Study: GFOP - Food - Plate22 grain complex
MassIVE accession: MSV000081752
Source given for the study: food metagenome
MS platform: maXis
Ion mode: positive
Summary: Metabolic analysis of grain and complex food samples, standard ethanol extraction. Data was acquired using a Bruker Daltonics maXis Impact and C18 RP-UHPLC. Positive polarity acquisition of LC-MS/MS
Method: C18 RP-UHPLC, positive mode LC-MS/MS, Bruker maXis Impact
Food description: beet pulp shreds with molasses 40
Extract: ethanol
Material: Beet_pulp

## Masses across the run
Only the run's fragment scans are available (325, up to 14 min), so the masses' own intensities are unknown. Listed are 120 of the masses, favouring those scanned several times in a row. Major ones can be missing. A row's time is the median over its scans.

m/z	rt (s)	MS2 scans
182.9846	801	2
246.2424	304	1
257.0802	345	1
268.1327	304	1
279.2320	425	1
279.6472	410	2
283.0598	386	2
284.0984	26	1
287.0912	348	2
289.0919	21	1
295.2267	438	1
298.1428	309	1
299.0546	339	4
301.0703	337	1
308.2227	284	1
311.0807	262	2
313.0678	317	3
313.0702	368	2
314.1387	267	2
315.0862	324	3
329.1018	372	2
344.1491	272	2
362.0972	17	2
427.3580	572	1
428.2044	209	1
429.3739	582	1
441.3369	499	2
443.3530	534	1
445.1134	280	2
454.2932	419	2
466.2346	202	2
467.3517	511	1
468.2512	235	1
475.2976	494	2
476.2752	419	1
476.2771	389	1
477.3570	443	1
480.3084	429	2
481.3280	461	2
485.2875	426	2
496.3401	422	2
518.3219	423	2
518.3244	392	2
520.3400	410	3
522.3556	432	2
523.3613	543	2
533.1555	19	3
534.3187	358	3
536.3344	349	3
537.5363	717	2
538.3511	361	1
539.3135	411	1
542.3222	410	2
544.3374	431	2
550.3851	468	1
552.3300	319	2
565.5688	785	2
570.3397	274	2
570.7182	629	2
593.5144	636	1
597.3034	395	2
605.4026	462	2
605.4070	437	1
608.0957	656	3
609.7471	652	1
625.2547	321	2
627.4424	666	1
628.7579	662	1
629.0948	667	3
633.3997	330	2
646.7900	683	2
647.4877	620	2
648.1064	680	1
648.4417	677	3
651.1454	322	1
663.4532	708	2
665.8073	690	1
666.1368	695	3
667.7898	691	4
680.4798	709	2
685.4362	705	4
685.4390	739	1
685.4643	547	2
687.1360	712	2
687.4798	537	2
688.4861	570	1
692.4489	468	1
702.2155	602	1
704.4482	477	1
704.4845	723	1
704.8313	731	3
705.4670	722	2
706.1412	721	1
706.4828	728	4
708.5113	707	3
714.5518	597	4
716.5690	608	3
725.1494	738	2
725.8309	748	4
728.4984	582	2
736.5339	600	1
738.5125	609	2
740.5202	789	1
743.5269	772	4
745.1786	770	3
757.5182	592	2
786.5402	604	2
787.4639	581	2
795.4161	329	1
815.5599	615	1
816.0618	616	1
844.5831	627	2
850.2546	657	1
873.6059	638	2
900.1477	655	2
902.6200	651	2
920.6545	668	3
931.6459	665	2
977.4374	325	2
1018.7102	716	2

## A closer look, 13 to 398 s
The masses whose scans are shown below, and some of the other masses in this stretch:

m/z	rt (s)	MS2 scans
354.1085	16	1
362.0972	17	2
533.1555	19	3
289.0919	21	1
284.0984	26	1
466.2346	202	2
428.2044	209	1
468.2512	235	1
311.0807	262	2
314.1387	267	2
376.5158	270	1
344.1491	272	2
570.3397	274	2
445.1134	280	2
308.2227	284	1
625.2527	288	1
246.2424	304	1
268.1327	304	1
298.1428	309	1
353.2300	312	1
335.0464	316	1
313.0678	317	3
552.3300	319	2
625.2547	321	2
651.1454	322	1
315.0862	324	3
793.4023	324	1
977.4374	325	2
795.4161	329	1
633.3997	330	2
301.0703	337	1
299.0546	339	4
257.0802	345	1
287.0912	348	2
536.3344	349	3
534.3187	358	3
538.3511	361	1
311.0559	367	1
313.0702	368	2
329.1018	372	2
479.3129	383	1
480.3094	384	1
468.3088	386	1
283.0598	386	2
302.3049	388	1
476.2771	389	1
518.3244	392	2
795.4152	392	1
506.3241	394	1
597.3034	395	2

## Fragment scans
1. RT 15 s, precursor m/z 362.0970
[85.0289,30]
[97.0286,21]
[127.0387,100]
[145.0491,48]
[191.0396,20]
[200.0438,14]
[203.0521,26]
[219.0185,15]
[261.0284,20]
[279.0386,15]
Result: Precursor loses C6H10O5 to 200.0438. Small ions: 127.0387 C6H7O3+, 97.0286 C5H5O2+, 85.0289 C4H5O2+. No formula scored well. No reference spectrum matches.

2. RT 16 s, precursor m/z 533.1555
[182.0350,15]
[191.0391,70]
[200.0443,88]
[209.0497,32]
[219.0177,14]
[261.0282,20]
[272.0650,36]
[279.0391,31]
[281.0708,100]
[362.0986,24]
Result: Precursor loses C12H20O10 to 209.0497. No formula scored well. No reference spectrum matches.

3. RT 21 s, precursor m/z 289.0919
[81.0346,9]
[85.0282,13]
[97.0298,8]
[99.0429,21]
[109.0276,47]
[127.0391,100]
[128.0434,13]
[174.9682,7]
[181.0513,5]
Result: Precursor loses C6H10O5 to 127.0391, C6H12O6 to 109.0276. Small ions: 127.0391 C6H7O3+, 85.0282 C4H5O2+. No formula scored well. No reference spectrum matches.

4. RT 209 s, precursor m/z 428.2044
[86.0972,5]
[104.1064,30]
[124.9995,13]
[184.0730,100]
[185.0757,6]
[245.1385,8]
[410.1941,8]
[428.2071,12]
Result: Probably LPC 9:1;O2, C17H34NO9P, as [M+H]+. Confidence 0.78.
Peak formulas, by exact mass:
  86.0972 C5H12N+
  104.1064 C5H14NO+
  124.9995 C2H6O4P+
  184.0730 C5H15NO4P+
  245.1385 C12H21O5+
  410.1941 C17H33NO8P+
  428.2071 C17H35NO9P+ precursor

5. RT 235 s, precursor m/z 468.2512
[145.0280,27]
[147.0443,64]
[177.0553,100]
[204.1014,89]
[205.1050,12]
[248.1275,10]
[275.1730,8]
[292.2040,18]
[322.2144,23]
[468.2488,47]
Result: Tentatively COc1cc(C=CC(=O)N(CCCCN)CCCNC(=O)C=Cc2ccc(O)cc2)ccc1O or a related isomer (C26H33N3O5, [M+H]+). Confidence 0.53.
Structure candidates for C26H33N3O5 [M+H]+, most likely first:
  COc1cc(C=CC(=O)N(CCCCN)CCCNC(=O)C=Cc2ccc(O)cc2)ccc1O 0.24
  COc1cc(C=CC(=O)NCCCCNCCCNC(=O)C=Cc2ccc(O)cc2)ccc1O 0.08
  COc1cc(C=CC(=O)NCCCCN(CCCN)C(=O)C=Cc2ccc(O)cc2)ccc1O 0.03
  not listed 0.65
Peak formulas, by exact mass:
  145.0280 C9H5O2+
  147.0443 C9H7O2+
  177.0553 C10H9O3+
  204.1014 C12H14NO2+
  248.1275 C14H18NO3+
  292.2040 C18H28O3+•
  322.2144 C19H30O4+•
  468.2488 C26H34N3O5+ precursor

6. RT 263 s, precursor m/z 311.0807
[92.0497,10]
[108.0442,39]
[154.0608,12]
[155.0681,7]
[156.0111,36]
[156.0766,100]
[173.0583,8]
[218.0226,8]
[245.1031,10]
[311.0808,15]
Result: Likely Sulfadimethoxine, COc1cc(NS(=O)(=O)c2ccc(N)cc2)nc(OC)n1 (C12H14N4O4S, [M+H]+). Confidence 0.79.
Structure candidates for C12H14N4O4S [M+H]+, most likely first:
  Sulfadimethoxine, COc1cc(NS(=O)(=O)c2ccc(N)cc2)nc(OC)n1 0.79
  sulphamoprine, COc1cc(OC)nc(NS(=O)(=O)c2ccc(N)cc2)n1 0.09
  Sulfadoxine, COc1ncnc(NS(=O)(=O)c2ccc(N)cc2)c1OC 0.05
  not listed 0.07
Peak formulas, by exact mass:
  92.0497 C6H6N+ (*c1ccc(N)cc1)
  108.0442 C6H6NO+
  154.0608 C6H8N3O2+ (*Nc1cc(OC)nc(OC)n1)
  156.0111 C6H6NO2S+ (*S(=O)(=O)c1ccc(N)cc1)
  156.0766 C6H10N3O2+ (*Nc1cc(OC)nc(OC)n1)
  218.0226 C6H8N3O4S+ (*S(=O)(=O)Nc1cc(OC)nc(OC)n1)
  245.1031 C12H13N4O2+
  311.0808 C12H15N4O4S+ precursor

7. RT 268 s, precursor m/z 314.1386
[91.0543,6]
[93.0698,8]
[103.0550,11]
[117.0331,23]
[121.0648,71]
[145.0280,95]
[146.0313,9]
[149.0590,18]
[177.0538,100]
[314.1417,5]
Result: C18H19NO4, seen as [M+H]+. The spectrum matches feruloyltyramine, COc1cc(C=CC(=O)NCCc2ccc(O)cc2)ccc1O (MSI level 2).
Peak formulas, by exact mass:
  91.0543 C7H7+ benzyl/tropylium
  93.0698 C7H9+
  103.0550 C8H7+
  117.0331 C8H5O+
  121.0648 C8H9O+ (*CCc1ccc(O)cc1)
  145.0280 C9H5O2+
  149.0590 C9H9O2+ (*C=Cc1ccc(O)c(OC)c1)
  177.0538 C10H9O3+ feruloyl acylium
  314.1417 C18H20NO4+ precursor

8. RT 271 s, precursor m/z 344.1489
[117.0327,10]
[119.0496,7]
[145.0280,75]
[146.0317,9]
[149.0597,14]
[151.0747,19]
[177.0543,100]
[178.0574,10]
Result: [M+H]+ of n-feruloyl-3-methoxytyramine (C19H21NO5); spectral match. COc1cc(C=CC(O)=NCCc2ccc(O)c(OC)c2)ccc1O.
Peak formulas, by exact mass:
  117.0327 C8H5O+
  119.0496 C8H7O+
  145.0280 C9H5O2+
  149.0597 C9H9O2+
  151.0747 C9H11O2+
  177.0543 C10H9O3+

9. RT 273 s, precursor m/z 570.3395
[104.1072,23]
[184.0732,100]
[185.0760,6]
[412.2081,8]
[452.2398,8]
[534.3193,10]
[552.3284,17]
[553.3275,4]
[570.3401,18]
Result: A weak lead: LPC 18:1;O3, C26H52NO10P, [M+H]+. Confidence 0.92.
Peak formulas, by exact mass:
  104.1072 C5H14NO+
  184.0732 C5H15NO4P+
  412.2081 C17H35NO8P+
  452.2398 C20H39NO8P+
  534.3193 C26H49NO8P+
  552.3284 C26H51NO9P+
  570.3401 C26H53NO10P+ precursor

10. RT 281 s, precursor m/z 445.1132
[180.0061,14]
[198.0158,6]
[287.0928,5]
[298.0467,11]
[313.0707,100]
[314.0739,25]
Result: C22H21O10+; most likely C22H20O10 as [M+H]+. No structure assigned. Confidence 0.99. Class: Isoflavonoids.
Structure candidates for C22H20O10 [M+H]+, most likely first:
  COc1c2c(cc3occ(-c4ccccc4OC4OCC(O)C(O)C4O)c(=O)c13)OCO2 0.49
  not listed 0.51
Peak formulas, by exact mass:
  298.0467 C16H10O6+•
  313.0707 C17H13O6+

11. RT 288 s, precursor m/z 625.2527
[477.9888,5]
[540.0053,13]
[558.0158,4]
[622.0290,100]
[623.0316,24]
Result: Ion formula probably C36H37N2O8+. Some main peaks are unassigned, so the spectrum may be mixed.

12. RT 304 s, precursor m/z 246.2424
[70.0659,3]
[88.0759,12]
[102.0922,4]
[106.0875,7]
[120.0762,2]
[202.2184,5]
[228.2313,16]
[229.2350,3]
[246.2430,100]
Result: Ion formula C14H32NO2+; adduct and structure open. A better scan would help confirm this. Confidence 0.97.
Peak formulas, by exact mass:
  228.2313 C14H30NO+
  246.2430 C14H32NO2+ precursor

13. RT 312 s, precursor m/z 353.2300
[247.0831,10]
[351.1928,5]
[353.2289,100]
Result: Ion formula probably C18H34NaO5+. A better scan would help confirm this.

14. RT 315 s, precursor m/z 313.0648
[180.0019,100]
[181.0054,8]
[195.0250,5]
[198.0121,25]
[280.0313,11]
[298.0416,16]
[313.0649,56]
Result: Formula candidates: C10H14N2NaO8+, score 0.17. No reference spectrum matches.

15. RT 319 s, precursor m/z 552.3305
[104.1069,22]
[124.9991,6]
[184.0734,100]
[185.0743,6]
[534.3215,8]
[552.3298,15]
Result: A weak lead: LPC 18:2;O2, C26H50NO9P, [M+H]+. Confidence 0.89.
Peak formulas, by exact mass:
  104.1069 C5H14NO+
  124.9991 C2H6O4P+
  184.0734 C5H15NO4P+
  552.3298 C26H51NO9P+ precursor

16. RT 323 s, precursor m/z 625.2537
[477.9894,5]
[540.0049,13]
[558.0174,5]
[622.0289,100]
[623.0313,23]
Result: Ion formula probably C36H37N2O8+. Some main peaks are unassigned, so the spectrum may be mixed.

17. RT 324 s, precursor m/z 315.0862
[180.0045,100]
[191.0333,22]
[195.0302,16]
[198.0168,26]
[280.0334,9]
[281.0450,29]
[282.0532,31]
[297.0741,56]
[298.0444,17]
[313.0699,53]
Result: C17H15O6+; most likely C17H14O6 as [M+H]+. No structure assigned. Confidence 0.94.
Peak formulas, by exact mass:
  191.0333 C10H7O4+
  198.0168 C8H6O6+•
  281.0450 C16H9O5+
  282.0532 C16H10O5+•

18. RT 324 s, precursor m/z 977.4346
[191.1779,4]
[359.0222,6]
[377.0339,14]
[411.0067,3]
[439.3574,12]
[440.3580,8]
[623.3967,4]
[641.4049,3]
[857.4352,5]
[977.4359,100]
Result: C47H70NaO20+; most likely C47H70O20 as [M+Na]+. No structure assigned. Confidence 0.84. Class: Prenol lipids.
Structure candidates for C47H70O20 [M+Na]+, most likely first:
  CC1(C)CCC2(C(=O)OC3OC(CO)C(O)C(O)C3O)CCC3(C)C(=CCC4C5(C)CCC(OC6OC(C(=O)O)C7OC(O)(C(=O)O)C(OCC(=O)O)OC7C6O)C(C)(C)C5CCC43C)C2C1 0.26
  CC1(C)CCC2(C(=O)OC3OC(CO)C(O)C(O)C3O)CCC3(C)C(=CCC4C5(C)CCC(OC6OC(C(=O)O)C(O)C7OC(O)(C(=O)O)C(OCC(=O)O)OC67)C(C)(C)C5CCC43C)C2C1 0.17
  CC1(C)CC(C(=O)OC2OC(CO)C(O)C(O)C2O)C2CCC3(C)C(=CCC4C5(C)CCC(OC6OC(C(=O)O)C7OC(O)(C(=O)O)C(OCC(=O)O)OC7C6O)C(C)(C)C5CCC43C)C2C1 0.03
  not listed 0.54
Peak formulas, by exact mass:
  359.0222 C11H12NaO12+
  439.3574 C30H47O2+
  623.3967 C29H60NaO12+
  641.4049 C38H57O8+
  977.4359 C47H70NaO20+ precursor

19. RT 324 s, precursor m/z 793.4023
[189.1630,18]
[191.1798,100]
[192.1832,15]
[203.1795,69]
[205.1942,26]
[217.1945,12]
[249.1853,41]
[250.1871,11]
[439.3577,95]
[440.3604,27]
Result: Ion formula probably C41H61O15+. Confidence 0.57.
Structure candidates for C41H60O15 [M+H]+, most likely first:
  Betavulgaroside II, CC1(C)CCC2(C(=O)O)CCC3(C)C(=CCC4C5(C)CCC(OC6OC(C(=O)O)C7OC(O)(C(=O)O)C(OCC(=O)O)OC7C6O)C(C)(C)C5CCC43C)C2C1 0.41
  not listed 0.59
Peak formulas, by exact mass:
  189.1630 C14H21+
  191.1798 C14H23+
  203.1795 C15H23+
  205.1942 C15H25+
  217.1945 C16H25+
  249.1853 C16H25O2+
  439.3577 C30H47O2+

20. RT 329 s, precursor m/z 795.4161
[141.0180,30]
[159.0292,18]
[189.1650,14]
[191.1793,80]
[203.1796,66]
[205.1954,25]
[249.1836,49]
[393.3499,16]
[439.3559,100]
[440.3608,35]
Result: Tentatively Betavulgaroside IV, CC1(C)CCC2(C(=O)O)CCC3(C)C(=CCC4C5(C)CCC(OC6OC(C(=O)O)C(O)C(OC(OCC(=O)O)C(O)C(=O)O)C6O)C(C)(C)C5CCC43C)C2C1 or a related isomer (C41H62O15, [M+H]+). Confidence 0.54.
Peak formulas, by exact mass:
  141.0180 C6H5O4+
  159.0292 C6H7O5+
  191.1793 C14H23+
  203.1796 C15H23+
  205.1954 C15H25+
  439.3559 C30H47O2+

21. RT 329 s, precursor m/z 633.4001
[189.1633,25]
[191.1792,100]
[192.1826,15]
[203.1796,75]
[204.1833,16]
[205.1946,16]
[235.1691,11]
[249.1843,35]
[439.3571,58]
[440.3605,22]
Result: Likely Calenduloside E, CC1(C)CCC2(C(=O)O)CCC3(C)C(=CCC4C5(C)CCC(OC6OC(C(=O)O)C(O)C(O)C6O)C(C)(C)C5CCC43C)C2C1 or a close isomer (C36H56O9, [M+H]+). Confidence 0.79. Class: Prenol lipids.
Peak formulas, by exact mass:
  189.1633 C14H21+
  191.1792 C14H23+
  203.1796 C15H23+
  205.1946 C15H25+
  235.1691 C15H23O2+
  249.1843 C16H25O2+
  439.3571 C30H47O2+

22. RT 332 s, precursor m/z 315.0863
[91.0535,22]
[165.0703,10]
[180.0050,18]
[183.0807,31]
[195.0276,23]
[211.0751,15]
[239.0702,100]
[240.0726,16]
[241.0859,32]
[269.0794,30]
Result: C17H15O6+; most likely C17H14O6 as [M+H]+. No structure assigned. Confidence 0.96.
Structure candidates for C17H14O6 [M+H]+, most likely first:
  3-hydroxy-5-methoxy-6,7- methylenedioxyflavanone, COc1c2c(cc3c1C(=O)C(O)C(c1ccccc1)O3)OCO2 0.13
  not listed 0.87
Peak formulas, by exact mass:
  91.0535 C7H7+
  165.0703 C13H9+
  183.0807 C13H11O+
  211.0751 C14H11O2+
  239.0702 C15H11O3+
  241.0859 C15H13O3+

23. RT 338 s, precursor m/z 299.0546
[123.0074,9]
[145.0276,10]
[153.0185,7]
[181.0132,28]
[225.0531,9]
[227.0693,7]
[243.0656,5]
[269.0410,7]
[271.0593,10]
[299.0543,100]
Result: C16H11O6+; most likely C16H10O6 as [M+H]+. No structure assigned. Confidence 0.98.
Structure candidates for C16H10O6 [M+H]+, most likely first:
  Irisone B, O=c1c(-c2ccccc2O)coc2cc3c(c(O)c12)OCO3 0.14
  not listed 0.86
Peak formulas, by exact mass:
  145.0276 C9H5O2+
  153.0185 C7H5O4+
  181.0132 C8H5O5+
  227.0693 C14H11O3+
  243.0656 C14H11O4+
  271.0593 C15H11O5+
  299.0543 C16H11O6+ precursor

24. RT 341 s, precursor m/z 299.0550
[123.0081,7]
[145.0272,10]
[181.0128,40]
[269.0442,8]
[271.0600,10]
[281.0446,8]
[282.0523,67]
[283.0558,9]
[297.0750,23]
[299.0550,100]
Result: C16H11O6+; most likely C16H10O6 as [M+H]+. No structure assigned. Confidence 1.00.
Structure candidates for C16H10O6 [M+H]+, most likely first:
  Irisone B, O=c1c(-c2ccccc2O)coc2cc3c(c(O)c12)OCO3 0.36
  not listed 0.64
Peak formulas, by exact mass:
  181.0128 C8H5O5+
  269.0442 C15H9O5+
  271.0600 C15H11O5+
  281.0446 C16H9O5+
  282.0523 C16H10O5+•
  299.0550 C16H11O6+ precursor

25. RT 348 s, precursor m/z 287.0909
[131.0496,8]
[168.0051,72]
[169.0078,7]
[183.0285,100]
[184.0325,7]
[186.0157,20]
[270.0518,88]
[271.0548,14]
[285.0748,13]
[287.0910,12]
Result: Formula C16H14O5, ion [M+H]+. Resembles Dihydrooroxylin A (COc1c(O)cc2c(c1O)C(=O)CC(c1ccccc1)O2) but not peak for peak; possibly an isomer.
Peak formulas, by exact mass:
  131.0496 C9H7O+
  168.0051 C7H4O5+•
  183.0285 C8H7O5+
  287.0910 C16H15O5+ precursor

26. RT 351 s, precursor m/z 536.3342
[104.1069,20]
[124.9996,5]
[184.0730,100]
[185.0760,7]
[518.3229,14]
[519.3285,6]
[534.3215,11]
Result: C26H51NO8P+; most likely C26H50NO8P as [M+H]+. No structure assigned. Confidence 0.79. Class: Glycerophospholipids.
Peak formulas, by exact mass:
  104.1069 C5H14NO+
  124.9996 C2H6O4P+
  184.0730 C5H15NO4P+
  518.3229 C26H49NO7P+

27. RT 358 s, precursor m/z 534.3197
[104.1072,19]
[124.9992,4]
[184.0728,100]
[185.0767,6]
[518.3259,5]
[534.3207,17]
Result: Ion formula probably C26H49NO8P+. Confidence 0.58. Class: Glycerophospholipids.
Peak formulas, by exact mass:
  104.1072 C5H14NO+
  124.9992 C2H6O4P+
  184.0728 C5H15NO4P+
  534.3207 C26H49NO8P+ precursor

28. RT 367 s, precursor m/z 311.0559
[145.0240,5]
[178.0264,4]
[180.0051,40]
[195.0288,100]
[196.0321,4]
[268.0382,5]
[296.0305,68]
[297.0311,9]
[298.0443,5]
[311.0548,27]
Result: Ion formula C17H11O6+; adduct and structure open. Confidence 0.95.
Peak formulas, by exact mass:
  195.0288 C9H7O5+
  311.0548 C17H11O6+ precursor

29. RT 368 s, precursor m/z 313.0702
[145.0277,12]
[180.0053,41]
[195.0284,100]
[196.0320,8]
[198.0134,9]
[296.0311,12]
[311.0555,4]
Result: C17H13O6+; most likely C17H12O6 as [M+H]+. No structure assigned. Confidence 0.70.
Structure candidates for C17H12O6 [M+H]+, most likely first:
  COc1c2c(cc3oc(-c4ccccc4O)cc(=O)c13)OCO2 (in silico) 0.13
  not listed 0.87
Peak formulas, by exact mass:
  145.0277 C9H5O2+
  195.0284 C9H7O5+

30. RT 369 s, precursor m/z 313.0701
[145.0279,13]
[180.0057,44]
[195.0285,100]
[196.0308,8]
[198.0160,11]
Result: C17H13O6+; most likely C17H12O6 as [M+H]+. No structure assigned. Confidence 0.70.
Structure candidates for C17H12O6 [M+H]+, most likely first:
  COc1c2c(cc3oc(-c4ccccc4O)cc(=O)c13)OCO2 (in silico) 0.13
  not listed 0.87
Peak formulas, by exact mass:
  145.0279 C9H5O2+
  195.0285 C9H7O5+
  198.0160 C8H6O6+•

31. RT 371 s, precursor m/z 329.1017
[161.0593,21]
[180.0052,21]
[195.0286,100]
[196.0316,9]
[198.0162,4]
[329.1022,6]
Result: Likely Betagarin, COc1ccccc1C1CC(=O)c2c(cc3c(c2OC)OCO3)O1 (C18H16O6, [M+H]+). Confidence 0.74.
Structure candidates for C18H16O6 [M+H]+, most likely first:
  Betagarin, COc1ccccc1C1CC(=O)c2c(cc3c(c2OC)OCO3)O1 0.74
  not listed 0.26
Peak formulas, by exact mass:
  161.0593 C10H9O2+
  195.0286 C9H7O5+
  329.1022 C18H17O6+ precursor

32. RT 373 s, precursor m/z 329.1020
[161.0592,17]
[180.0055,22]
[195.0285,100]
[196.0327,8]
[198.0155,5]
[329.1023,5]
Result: Likely Betagarin, COc1ccccc1C1CC(=O)c2c(cc3c(c2OC)OCO3)O1 (C18H16O6, [M+H]+). Confidence 0.74. Class: Flavonoids.
Structure candidates for C18H16O6 [M+H]+, most likely first:
  Betagarin, COc1ccccc1C1CC(=O)c2c(cc3c(c2OC)OCO3)O1 0.74
  not listed 0.26
Peak formulas, by exact mass:
  161.0592 C10H9O2+
  195.0285 C9H7O5+
  329.1023 C18H17O6+ precursor

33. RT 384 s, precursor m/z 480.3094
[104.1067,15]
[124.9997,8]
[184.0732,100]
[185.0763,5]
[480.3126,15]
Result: Level 3: LPC 15:1 | C23H46NO7P | [M+H]+.
Peak formulas, by exact mass:
  104.1067 C5H14NO+
  124.9997 C2H6O4P+
  184.0732 C5H15NO4P+
  480.3126 C23H47NO7P+ precursor

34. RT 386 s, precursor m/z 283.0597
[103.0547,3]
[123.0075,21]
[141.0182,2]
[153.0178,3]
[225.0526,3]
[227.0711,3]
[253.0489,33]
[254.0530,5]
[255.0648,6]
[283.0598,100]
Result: Tentatively Cochliophilin A, O=c1cc(-c2ccccc2)oc2cc3c(c(O)c12)OCO3 or a related isomer (C16H10O5, [M+H]+). Confidence 0.50. Class: Flavonoids.
Structure candidates for C16H10O5 [M+H]+, most likely first:
  Cochliophilin A, O=c1cc(-c2ccccc2)oc2cc3c(c(O)c12)OCO3 0.23
  not listed 0.77
Peak formulas, by exact mass:
  103.0547 C8H7+
  141.0182 C6H5O4+
  153.0178 C7H5O4+
  227.0711 C14H11O3+
  253.0489 C15H9O4+
  255.0648 C15H11O4+
  283.0598 C16H11O5+ precursor

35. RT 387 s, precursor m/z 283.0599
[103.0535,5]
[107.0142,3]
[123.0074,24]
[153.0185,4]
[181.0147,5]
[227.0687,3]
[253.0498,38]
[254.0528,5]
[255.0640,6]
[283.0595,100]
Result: Tentatively Cochliophilin A, O=c1cc(-c2ccccc2)oc2cc3c(c(O)c12)OCO3 or a related isomer (C16H10O5, [M+H]+). Confidence 0.50.
Structure candidates for C16H10O5 [M+H]+, most likely first:
  Cochliophilin A, O=c1cc(-c2ccccc2)oc2cc3c(c(O)c12)OCO3 0.23
  not listed 0.77
Peak formulas, by exact mass:
  103.0535 C8H7+
  153.0185 C7H5O4+
  253.0498 C15H9O4+
  283.0595 C16H11O5+ precursor

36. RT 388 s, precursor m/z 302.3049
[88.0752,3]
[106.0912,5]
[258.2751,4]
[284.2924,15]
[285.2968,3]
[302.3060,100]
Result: C18H40NO2+; most likely C18H39NO2 as [M+H]+. No structure assigned.

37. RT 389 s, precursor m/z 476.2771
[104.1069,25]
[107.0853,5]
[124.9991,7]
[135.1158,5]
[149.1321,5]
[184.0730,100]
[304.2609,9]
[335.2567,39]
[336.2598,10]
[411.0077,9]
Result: Ion formula C23H43NO7P+; adduct and structure open. Confidence 0.93. Class: Glycerophospholipids.
Peak formulas, by exact mass:
  104.1069 C5H14NO+
  107.0853 C8H11+
  124.9991 C2H6O4P+
  149.1321 C11H17+
  184.0730 C5H15NO4P+

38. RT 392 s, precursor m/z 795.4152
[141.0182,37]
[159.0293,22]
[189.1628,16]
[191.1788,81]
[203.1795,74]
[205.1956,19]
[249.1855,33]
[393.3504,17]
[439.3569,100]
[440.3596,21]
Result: Tentatively Betavulgaroside IV, CC1(C)CCC2(C(=O)O)CCC3(C)C(=CCC4C5(C)CCC(OC6OC(C(=O)O)C(O)C(OC(OCC(=O)O)C(O)C(=O)O)C6O)C(C)(C)C5CCC43C)C2C1 or a related isomer (C41H62O15, [M+H]+). Confidence 0.52.
Structure candidates for C41H62O15 [M+H]+, most likely first:
  Betavulgaroside IV, CC1(C)CCC2(C(=O)O)CCC3(C)C(=CCC4C5(C)CCC(OC6OC(C(=O)O)C(O)C(OC(OCC(=O)O)C(O)C(=O)O)C6O)C(C)(C)C5CCC43C)C2C1 0.40
  not listed 0.60
Peak formulas, by exact mass:
  141.0182 C6H5O4+
  159.0293 C6H7O5+
  189.1628 C14H21+
  191.1788 C14H23+
  203.1795 C15H23+
  205.1956 C15H25+
  249.1855 C16H25O2+
  393.3504 C29H45+
  439.3569 C30H47O2+

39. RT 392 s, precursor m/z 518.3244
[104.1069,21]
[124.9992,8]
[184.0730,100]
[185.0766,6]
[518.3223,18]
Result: lysophosphatidylcholine; LPC 18:3; C26H48NO7P; [M+H]+.
Peak formulas, by exact mass:
  104.1069 C5H14NO+
  124.9992 C2H6O4P+
  184.0730 C5H15NO4P+
  518.3223 C26H49NO7P+ precursor

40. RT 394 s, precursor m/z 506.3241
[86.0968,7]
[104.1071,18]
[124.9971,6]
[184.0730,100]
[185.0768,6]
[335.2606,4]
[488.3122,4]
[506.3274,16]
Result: Fragments are those of a lysophosphatidylcholine. Mass fits LPC 17:2, C25H48NO7P, as [M+H]+.
Peak formulas, by exact mass:
  86.0968 C5H12N+
  104.1071 C5H14NO+
  184.0730 C5H15NO4P+
  488.3122 C25H47NO6P+
  506.3274 C25H49NO7P+ precursor

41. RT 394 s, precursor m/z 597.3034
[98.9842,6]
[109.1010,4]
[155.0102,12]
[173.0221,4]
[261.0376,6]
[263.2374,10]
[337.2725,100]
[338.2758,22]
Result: A weak lead: LPI 18:2, C27H49O12P, [M+H]+. Confidence 0.67.
Peak formulas, by exact mass:
  98.9842 H4O4P+
  109.1010 C8H13+
  155.0102 C3H8O5P+
  261.0376 C6H14O9P+
  263.2374 C18H31O+
  337.2725 C21H37O3+

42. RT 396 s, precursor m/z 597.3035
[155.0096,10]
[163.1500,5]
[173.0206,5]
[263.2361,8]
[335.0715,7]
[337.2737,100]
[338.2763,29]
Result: A weak lead: LPI 18:2, C27H49O12P, [M+H]+. Confidence 0.66.
Peak formulas, by exact mass:
  155.0096 C3H8O5P+
  173.0206 C3H10O6P+
  263.2361 C18H31O+
  337.2737 C21H37O3+

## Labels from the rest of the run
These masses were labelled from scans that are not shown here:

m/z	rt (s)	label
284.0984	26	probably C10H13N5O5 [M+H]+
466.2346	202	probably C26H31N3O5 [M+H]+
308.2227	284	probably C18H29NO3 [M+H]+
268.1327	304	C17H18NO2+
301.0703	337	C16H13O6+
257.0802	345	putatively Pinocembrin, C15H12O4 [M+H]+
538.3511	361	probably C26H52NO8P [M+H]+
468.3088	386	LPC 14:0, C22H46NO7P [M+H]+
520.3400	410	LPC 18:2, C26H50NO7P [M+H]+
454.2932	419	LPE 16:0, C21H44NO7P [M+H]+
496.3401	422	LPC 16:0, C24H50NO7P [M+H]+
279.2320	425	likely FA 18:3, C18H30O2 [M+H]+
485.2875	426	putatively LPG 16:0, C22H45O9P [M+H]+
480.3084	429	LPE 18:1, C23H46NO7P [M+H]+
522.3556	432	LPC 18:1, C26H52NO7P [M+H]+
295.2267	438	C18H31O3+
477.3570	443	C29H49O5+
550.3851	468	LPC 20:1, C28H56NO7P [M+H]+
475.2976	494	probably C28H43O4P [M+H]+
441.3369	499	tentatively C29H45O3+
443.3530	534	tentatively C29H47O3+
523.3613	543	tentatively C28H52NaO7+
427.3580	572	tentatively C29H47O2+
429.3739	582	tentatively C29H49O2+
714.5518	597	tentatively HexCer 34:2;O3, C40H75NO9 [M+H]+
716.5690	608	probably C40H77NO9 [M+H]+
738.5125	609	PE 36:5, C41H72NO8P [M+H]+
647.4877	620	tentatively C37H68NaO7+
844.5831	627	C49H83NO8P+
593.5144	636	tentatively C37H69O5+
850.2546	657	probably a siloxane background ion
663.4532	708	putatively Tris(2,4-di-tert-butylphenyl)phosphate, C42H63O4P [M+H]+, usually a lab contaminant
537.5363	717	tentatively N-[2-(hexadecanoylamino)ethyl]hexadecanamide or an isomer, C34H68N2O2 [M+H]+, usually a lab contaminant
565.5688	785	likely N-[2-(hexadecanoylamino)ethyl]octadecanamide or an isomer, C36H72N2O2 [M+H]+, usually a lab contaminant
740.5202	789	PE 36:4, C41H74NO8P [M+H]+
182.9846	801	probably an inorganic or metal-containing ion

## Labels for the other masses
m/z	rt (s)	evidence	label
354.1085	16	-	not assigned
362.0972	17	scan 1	not assigned
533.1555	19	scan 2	not assigned
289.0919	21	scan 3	not assigned
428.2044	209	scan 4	likely LPC 9:1;O2, C17H34NO9P [M+H]+
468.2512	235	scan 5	tentatively COc1cc(C=CC(=O)N(CCCCN)CCCNC(=O)C=Cc2ccc(O)cc2)ccc1O or an isomer, C26H33N3O5 [M+H]+
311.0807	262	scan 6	likely Sulfadimethoxine, C12H14N4O4S [M+H]+, often an added standard
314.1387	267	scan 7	putatively feruloyltyramine, C18H19NO4 [M+H]+
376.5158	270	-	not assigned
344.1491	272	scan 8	putatively n-feruloyl-3-methoxytyramine, C19H21NO5 [M+H]+
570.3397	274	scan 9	tentatively LPC 18:1;O3, C26H52NO10P [M+H]+
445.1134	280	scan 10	probably C22H20O10 [M+H]+
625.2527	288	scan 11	tentatively C36H37N2O8+ (the spectrum may be mixed)
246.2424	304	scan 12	probably C14H32NO2+
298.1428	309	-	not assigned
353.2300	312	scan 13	tentatively C18H34NaO5+
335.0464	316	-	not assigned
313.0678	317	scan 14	not assigned
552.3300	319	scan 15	tentatively LPC 18:2;O2, C26H50NO9P [M+H]+
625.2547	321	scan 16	tentatively C36H37N2O8+ (the spectrum may be mixed)
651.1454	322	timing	probably [2M+Na]+ of the molecule that gives 315.0862 (C17H14O6)
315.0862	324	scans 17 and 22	probably C17H14O6 [M+H]+
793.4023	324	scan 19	tentatively C41H61O15+
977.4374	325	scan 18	probably C47H70O20 [M+Na]+
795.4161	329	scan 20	tentatively Betavulgaroside IV or an isomer, C41H62O15 [M+H]+
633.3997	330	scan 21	likely Calenduloside E or an isomer, C36H56O9 [M+H]+
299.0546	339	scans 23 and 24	probably C16H10O6 [M+H]+
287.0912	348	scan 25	tentatively Dihydrooroxylin A or an isomer, C16H14O5 [M+H]+
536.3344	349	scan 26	probably C26H50NO8P [M+H]+
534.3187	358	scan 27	tentatively C26H49NO8P+
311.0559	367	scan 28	C17H11O6+
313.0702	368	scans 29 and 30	probably C17H12O6 [M+H]+
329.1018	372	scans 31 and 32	likely Betagarin, C18H16O6 [M+H]+
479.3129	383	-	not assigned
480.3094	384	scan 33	LPC 15:1, C23H46NO7P [M+H]+
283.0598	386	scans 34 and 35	tentatively Cochliophilin A or an isomer, C16H10O5 [M+H]+
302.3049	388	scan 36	probably C18H39NO2 [M+H]+
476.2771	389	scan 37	C23H43NO7P+
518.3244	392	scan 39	LPC 18:3, C26H48NO7P [M+H]+
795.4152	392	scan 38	tentatively Betavulgaroside IV or an isomer, C41H62O15 [M+H]+
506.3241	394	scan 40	LPC 17:2, C25H48NO7P [M+H]+
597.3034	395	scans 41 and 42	tentatively LPI 18:2, C27H49O12P [M+H]+
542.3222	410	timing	probably [M+Na]+ of the molecule that gives 520.3400 (LPC 18:2)
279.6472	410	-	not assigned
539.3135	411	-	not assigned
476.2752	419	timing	probably [M+Na]+ of the molecule that gives 454.2932 (LPE 16:0)
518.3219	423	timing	probably [M+Na]+ of the molecule that gives 496.3401 (LPC 16:0)
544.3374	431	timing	probably [M+Na]+ of the molecule that gives 522.3556 (LPC 18:1)
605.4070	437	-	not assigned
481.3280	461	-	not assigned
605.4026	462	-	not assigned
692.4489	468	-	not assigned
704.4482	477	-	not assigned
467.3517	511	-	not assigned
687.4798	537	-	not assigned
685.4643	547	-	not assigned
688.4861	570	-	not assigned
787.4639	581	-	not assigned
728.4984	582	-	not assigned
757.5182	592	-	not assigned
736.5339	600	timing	probably [M+Na]+ of the molecule that gives 714.5518 (tentatively HexCer 34:2;O3)
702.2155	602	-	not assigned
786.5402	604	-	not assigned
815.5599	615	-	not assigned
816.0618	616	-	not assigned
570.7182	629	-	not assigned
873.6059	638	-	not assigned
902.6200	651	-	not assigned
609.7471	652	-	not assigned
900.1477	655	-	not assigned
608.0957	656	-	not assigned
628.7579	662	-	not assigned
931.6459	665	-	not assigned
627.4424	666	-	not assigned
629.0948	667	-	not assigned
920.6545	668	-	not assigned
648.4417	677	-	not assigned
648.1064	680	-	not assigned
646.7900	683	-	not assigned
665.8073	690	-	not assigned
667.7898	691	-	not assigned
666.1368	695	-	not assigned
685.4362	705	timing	probably [M+Na]+ of the molecule that gives 663.4532 (putatively Tris(2,4-di-tert-butylphenyl)phosphate), usually a lab contaminant
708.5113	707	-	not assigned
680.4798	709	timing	probably [M+NH4]+ of the molecule that gives 663.4532 (putatively Tris(2,4-di-tert-butylphenyl)phosphate), usually a lab contaminant
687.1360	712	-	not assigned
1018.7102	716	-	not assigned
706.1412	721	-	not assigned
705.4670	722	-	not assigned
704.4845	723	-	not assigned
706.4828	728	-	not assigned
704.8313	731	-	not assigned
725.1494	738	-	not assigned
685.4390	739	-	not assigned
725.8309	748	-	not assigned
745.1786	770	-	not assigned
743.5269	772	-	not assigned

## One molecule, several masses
- At 324 s, 2 masses probably come from one molecule, C17H14O6: 315.0862 [M+H]+ and 651.1454 [2M+Na]+.
- At 410 s, 2 masses probably come from one molecule, LPC 18:2 (C26H50NO7P): 520.3400 [M+H]+ and 542.3222 [M+Na]+.
- At 419 s, 2 masses probably come from one molecule, LPE 16:0 (C21H44NO7P): 454.2932 [M+H]+ and 476.2752 [M+Na]+.
- At 422 s, 2 masses probably come from one molecule, LPC 16:0 (C24H50NO7P): 496.3401 [M+H]+ and 518.3219 [M+Na]+.
- At 432 s, 2 masses probably come from one molecule, LPC 18:1 (C26H52NO7P): 522.3556 [M+H]+ and 544.3374 [M+Na]+.
- At 597 s, 2 masses probably come from one molecule, tentatively HexCer 34:2;O3 (C40H75NO9): 714.5518 [M+H]+ and 736.5339 [M+Na]+.
- At 708 s, 3 masses probably come from one molecule, putatively Tris(2,4-di-tert-butylphenyl)phosphate (C42H63O4P), usually a lab contaminant: 663.4532 [M+H]+, 685.4362 [M+Na]+ and 680.4798 [M+NH4]+.